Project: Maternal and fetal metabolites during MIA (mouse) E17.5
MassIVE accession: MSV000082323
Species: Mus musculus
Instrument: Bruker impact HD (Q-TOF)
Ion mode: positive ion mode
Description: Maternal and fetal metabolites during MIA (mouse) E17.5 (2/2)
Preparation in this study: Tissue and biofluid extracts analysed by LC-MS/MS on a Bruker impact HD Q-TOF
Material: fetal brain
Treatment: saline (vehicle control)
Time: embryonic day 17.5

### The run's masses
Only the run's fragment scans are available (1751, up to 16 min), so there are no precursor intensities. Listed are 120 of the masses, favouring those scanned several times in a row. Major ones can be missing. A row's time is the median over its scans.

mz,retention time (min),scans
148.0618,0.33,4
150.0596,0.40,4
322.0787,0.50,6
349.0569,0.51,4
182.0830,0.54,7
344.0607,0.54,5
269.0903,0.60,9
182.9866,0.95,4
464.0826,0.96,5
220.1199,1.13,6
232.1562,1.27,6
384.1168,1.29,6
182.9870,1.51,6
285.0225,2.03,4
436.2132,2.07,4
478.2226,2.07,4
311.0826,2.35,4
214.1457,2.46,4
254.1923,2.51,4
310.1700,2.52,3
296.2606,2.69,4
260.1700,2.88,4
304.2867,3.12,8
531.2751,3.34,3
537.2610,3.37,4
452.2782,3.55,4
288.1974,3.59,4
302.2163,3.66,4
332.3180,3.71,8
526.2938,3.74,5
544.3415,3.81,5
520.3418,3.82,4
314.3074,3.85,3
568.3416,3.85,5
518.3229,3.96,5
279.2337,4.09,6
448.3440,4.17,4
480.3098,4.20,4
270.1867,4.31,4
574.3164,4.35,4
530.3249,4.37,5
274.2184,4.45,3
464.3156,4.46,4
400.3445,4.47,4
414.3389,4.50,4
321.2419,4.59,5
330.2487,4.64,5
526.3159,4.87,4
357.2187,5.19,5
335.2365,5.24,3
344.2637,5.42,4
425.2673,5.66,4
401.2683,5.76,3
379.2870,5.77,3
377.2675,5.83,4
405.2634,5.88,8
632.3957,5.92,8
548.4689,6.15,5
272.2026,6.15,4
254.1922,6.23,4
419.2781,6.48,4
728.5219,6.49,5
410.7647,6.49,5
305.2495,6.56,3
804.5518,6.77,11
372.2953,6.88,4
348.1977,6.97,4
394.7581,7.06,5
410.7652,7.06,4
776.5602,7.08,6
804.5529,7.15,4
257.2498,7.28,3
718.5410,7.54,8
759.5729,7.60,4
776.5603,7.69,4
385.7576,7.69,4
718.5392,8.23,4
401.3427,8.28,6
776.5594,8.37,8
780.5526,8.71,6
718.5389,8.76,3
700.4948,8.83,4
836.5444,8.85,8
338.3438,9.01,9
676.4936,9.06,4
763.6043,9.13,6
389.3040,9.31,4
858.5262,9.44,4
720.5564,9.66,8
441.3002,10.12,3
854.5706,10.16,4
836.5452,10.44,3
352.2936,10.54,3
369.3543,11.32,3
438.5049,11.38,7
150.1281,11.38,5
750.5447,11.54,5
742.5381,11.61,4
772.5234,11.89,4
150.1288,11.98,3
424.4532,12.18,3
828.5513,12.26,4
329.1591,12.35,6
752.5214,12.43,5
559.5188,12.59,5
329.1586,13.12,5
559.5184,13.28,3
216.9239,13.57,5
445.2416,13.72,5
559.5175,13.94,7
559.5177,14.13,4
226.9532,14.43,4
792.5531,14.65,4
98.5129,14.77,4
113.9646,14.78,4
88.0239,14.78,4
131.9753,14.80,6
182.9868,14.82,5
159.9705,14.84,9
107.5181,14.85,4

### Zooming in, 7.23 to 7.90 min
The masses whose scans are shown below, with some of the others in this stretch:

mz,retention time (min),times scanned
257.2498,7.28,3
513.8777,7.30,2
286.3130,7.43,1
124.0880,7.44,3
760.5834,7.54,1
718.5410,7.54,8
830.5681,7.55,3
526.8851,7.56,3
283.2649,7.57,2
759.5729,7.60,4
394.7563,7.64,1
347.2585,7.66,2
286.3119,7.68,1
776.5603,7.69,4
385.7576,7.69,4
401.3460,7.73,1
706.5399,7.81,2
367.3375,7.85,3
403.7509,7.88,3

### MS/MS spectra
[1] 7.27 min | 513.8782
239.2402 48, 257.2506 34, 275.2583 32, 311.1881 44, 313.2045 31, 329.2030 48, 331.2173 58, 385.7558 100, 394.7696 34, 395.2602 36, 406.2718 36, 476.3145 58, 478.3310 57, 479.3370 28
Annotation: Not annotated.

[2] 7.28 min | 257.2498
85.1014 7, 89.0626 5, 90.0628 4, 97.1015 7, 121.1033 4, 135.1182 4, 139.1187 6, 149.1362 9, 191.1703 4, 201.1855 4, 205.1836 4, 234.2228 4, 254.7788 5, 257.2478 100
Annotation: Best ion formula, uncertain: C16H33O2+. A better scan would help confirm this.

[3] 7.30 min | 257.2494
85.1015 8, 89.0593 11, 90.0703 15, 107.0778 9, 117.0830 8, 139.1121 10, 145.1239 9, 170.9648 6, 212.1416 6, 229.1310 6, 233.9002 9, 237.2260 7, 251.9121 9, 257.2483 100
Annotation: Best ion formula, uncertain: C16H33O2+. A better scan would help confirm this.

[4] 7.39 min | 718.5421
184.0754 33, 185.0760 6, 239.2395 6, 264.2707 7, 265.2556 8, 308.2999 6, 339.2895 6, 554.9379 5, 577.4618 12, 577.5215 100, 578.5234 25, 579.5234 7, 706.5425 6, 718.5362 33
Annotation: Composition C39H77NO8P+; not identified further. Confidence 1.00. Class: Glycerophospholipids.
Fragment ions: 718.5362 = precursor | 577.5215 = C37H69O4+ (loss of C2H8NO4P) | 577.4618 = C32H66O6P+ (loss of C7H11NO2) | 265.2556 = C18H33O+ | 264.2707 = C18H34N+ | 239.2395 = C16H31O+ | 184.0754 = C5H15NO4P+

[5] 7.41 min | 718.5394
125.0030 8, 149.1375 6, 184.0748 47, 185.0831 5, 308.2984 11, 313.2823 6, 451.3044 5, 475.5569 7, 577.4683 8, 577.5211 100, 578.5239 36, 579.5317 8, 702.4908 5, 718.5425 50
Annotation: Composition C39H77NO8P+; not identified further. Confidence 1.00. Class: Glycerophospholipids.
Fragment ions: 718.5425 = precursor | 577.5211 = C37H69O4+ (loss of C2H8NO4P) | 308.2984 = C20H38NO+ | 185.0831 = C9H13O4+ | 184.0748 = C5H15NO4P+

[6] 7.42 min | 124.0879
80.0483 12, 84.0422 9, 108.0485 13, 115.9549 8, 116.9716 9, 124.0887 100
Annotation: Best ion formula, uncertain: C6H10N3+. A better scan would help confirm this.

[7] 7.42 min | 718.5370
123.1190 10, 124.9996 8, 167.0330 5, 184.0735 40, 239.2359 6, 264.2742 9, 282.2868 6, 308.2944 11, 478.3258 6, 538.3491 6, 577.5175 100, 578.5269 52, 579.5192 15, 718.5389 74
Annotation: Best ion formula, uncertain: C39H77NO8P+. Confidence 0.80. Class: Glycerophospholipids.

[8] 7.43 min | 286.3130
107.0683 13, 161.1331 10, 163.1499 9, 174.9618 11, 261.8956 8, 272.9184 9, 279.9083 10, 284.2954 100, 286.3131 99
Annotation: Candidate ion formulas, none certain: C18H40NO+, score 0.19.

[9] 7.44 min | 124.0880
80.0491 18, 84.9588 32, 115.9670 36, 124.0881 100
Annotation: C6H10N3+; most likely C6H9N3 as [M+H]+. No structure assigned.

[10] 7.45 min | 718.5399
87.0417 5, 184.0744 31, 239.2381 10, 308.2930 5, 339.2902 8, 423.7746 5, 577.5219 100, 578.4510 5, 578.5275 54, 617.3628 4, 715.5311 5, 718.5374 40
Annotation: Composition C39H77NO8P+; not identified further. Confidence 1.00. Class: Glycerophospholipids.
Fragment ions: 718.5374 = precursor | 577.5219 = C37H69O4+ (loss of C2H8NO4P) | 339.2902 = C21H39O3+ | 239.2381 = C16H31O+ | 184.0744 = C5H15NO4P+

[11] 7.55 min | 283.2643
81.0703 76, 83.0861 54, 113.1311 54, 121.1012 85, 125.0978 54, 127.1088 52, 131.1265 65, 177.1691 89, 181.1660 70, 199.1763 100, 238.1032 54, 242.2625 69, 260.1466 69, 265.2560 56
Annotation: Best ion formula, uncertain: C18H35O2+. Some main peaks are unassigned, so the spectrum may be mixed.

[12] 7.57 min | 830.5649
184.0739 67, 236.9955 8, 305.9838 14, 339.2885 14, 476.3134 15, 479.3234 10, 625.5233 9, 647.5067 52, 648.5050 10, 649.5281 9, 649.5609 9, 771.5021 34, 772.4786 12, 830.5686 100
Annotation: Best ion formula, uncertain: C46H82NNaO8P+. Confidence 0.83. Class: Glycerophospholipids. A better scan would help confirm this.
Fragment ions: 830.5686 = precursor | 771.5021 = C43H73NaO8P+ (loss of C3H9N) | 476.3134 = C22H48NNaO6P+ | 339.2885 = C19H40NaO3+

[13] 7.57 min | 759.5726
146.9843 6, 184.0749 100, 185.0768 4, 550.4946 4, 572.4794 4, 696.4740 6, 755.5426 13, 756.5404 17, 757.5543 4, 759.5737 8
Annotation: Probably PC 34:2, C42H80NO8P, as [M+H]+. What was isolated is the M+1 isotope of that ion. Confidence 0.77.

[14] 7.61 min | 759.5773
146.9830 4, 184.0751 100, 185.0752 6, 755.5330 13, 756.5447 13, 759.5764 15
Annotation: Probably PC 34:2, C42H80NO8P, as [M+H]+. What was isolated is the M+1 isotope of that ion. Confidence 0.84.

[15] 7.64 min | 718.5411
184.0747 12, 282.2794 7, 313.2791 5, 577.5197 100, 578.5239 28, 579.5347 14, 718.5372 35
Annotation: Composition C39H77NO8P+; not identified further. A better scan would help confirm this.

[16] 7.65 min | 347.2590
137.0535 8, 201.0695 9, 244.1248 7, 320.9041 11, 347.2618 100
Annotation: Best ion formula, uncertain: C22H35O3+.

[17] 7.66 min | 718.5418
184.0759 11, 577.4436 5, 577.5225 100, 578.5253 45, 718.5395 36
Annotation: Composition C39H77NO8P+; not identified further. Confidence 1.00. Class: Glycerophospholipids.
Fragment ions: 718.5395 = precursor | 577.5225 = C37H69O4+ (loss of C2H8NO4P)

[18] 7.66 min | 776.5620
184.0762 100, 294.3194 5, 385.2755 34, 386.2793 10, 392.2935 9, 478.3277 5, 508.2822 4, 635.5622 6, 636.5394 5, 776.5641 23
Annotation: Composition C45H79NO7P+; not identified further. Confidence 1.00.
Fragment ions: 776.5641 = precursor | 392.2935 = C20H43NO4P+ | 294.3194 = C20H40N+ | 184.0762 = C12H10NO+

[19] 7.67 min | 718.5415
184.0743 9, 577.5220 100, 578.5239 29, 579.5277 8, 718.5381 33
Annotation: Composition C39H77NO8P+; not identified further. Confidence 1.00. Class: Glycerophospholipids.
Fragment ions: 718.5381 = precursor | 577.5220 = C37H69O4+ (loss of C2H8NO4P) | 184.0743 = C5H15NO4P+

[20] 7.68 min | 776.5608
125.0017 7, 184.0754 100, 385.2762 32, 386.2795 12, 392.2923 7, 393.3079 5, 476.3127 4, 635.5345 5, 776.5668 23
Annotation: Composition C45H79NO7P+; not identified further. Confidence 1.00. Class: Glycerophospholipids.
Fragment ions: 776.5668 = precursor | 184.0754 = C5H15NO4P+ | 125.0017 = C2H6O4P+

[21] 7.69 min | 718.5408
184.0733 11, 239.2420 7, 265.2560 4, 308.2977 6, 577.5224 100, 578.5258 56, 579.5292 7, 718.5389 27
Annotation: Composition C39H77NO8P+; not identified further. Confidence 1.00. Class: Glycerophospholipids.
Fragment ions: 718.5389 = precursor | 577.5224 = C37H69O4+ (loss of C2H8NO4P) | 308.2977 = C20H38NO+ | 265.2560 = C18H33O+

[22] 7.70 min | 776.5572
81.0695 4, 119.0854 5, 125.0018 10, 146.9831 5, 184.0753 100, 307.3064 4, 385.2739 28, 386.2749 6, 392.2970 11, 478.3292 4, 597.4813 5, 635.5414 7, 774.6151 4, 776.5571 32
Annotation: Composition C45H79NO7P+; not identified further. Confidence 1.00.
Fragment ions: 776.5571 = precursor | 385.2739 = C18H42O6P+ | 184.0753 = C5H15NO4P+ | 125.0018 = C2H6O4P+ | 81.0695 = C6H9+

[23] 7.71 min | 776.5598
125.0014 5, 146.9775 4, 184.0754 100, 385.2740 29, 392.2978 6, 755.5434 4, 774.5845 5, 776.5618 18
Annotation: Composition C45H79NO7P+; not identified further. Confidence 1.00. Class: Glycerophospholipids.
Fragment ions: 776.5618 = precursor | 385.2740 = C18H42O6P+ | 184.0754 = C5H15NO4P+ | 125.0014 = C2H6O4P+

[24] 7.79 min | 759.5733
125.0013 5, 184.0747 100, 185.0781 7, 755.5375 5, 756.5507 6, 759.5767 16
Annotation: Tentatively the lipid PC 34:2 (C42H80NO8P, [M+H]+). What was isolated is the M+1 isotope of that ion. Confidence 0.50.

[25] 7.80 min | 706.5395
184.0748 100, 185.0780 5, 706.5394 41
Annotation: C38H77NO8P+; most likely C38H76NO8P as [M+H]+. No structure assigned. Confidence 1.00. Class: Glycerophospholipids.
Fragment ions: 706.5394 = precursor | 184.0748 = C5H15NO4P+

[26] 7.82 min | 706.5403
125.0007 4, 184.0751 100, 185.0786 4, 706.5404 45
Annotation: C38H77NO8P+; most likely C38H76NO8P as [M+H]+. No structure assigned. Confidence 1.00. Class: Glycerophospholipids.
Fragment ions: 706.5404 = precursor | 184.0751 = C5H15NO4P+ | 125.0007 = C2H6O4P+

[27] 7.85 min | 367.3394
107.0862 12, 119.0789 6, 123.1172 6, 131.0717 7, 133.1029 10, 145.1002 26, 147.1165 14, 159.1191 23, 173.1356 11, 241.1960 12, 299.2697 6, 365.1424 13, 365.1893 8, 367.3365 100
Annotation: Composition C27H43+; not identified further. A better scan would help confirm this.

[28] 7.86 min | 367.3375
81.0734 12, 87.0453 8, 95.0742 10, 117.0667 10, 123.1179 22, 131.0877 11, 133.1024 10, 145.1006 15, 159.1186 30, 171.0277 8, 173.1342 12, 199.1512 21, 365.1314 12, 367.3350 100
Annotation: Low-mass fragments fit 173.1342 C13H17+, 159.1186 C12H15+, 133.1024 C10H13+, 123.1179 C9H15+, 117.0667 C4H9N2O2+, 87.0453 C4H7O2+.

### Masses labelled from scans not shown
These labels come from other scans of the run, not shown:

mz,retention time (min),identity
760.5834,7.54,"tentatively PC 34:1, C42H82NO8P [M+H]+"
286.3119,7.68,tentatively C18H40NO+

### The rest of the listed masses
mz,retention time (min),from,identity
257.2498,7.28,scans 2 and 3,tentatively C16H33O2+
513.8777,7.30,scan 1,unlabelled
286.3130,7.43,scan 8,unlabelled
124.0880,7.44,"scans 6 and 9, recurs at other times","probably C6H9N3 [M+H]+ (perhaps background, or a peak's tail)"
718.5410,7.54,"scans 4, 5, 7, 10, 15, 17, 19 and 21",C39H77NO8P+
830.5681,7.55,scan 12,tentatively C46H82NNaO8P+
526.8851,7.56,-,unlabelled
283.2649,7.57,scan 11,tentatively C18H35O2+ (the spectrum may be mixed)
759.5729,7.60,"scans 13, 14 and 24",perhaps an isotope peak of C42H81NO8P+
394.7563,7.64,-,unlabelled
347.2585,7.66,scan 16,tentatively C22H35O3+
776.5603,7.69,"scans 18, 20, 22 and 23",C45H79NO7P+
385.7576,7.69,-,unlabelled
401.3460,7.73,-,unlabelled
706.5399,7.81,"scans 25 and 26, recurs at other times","probably C38H76NO8P [M+H]+ (perhaps background, or a peak's tail)"
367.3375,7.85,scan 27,probably C27H43+
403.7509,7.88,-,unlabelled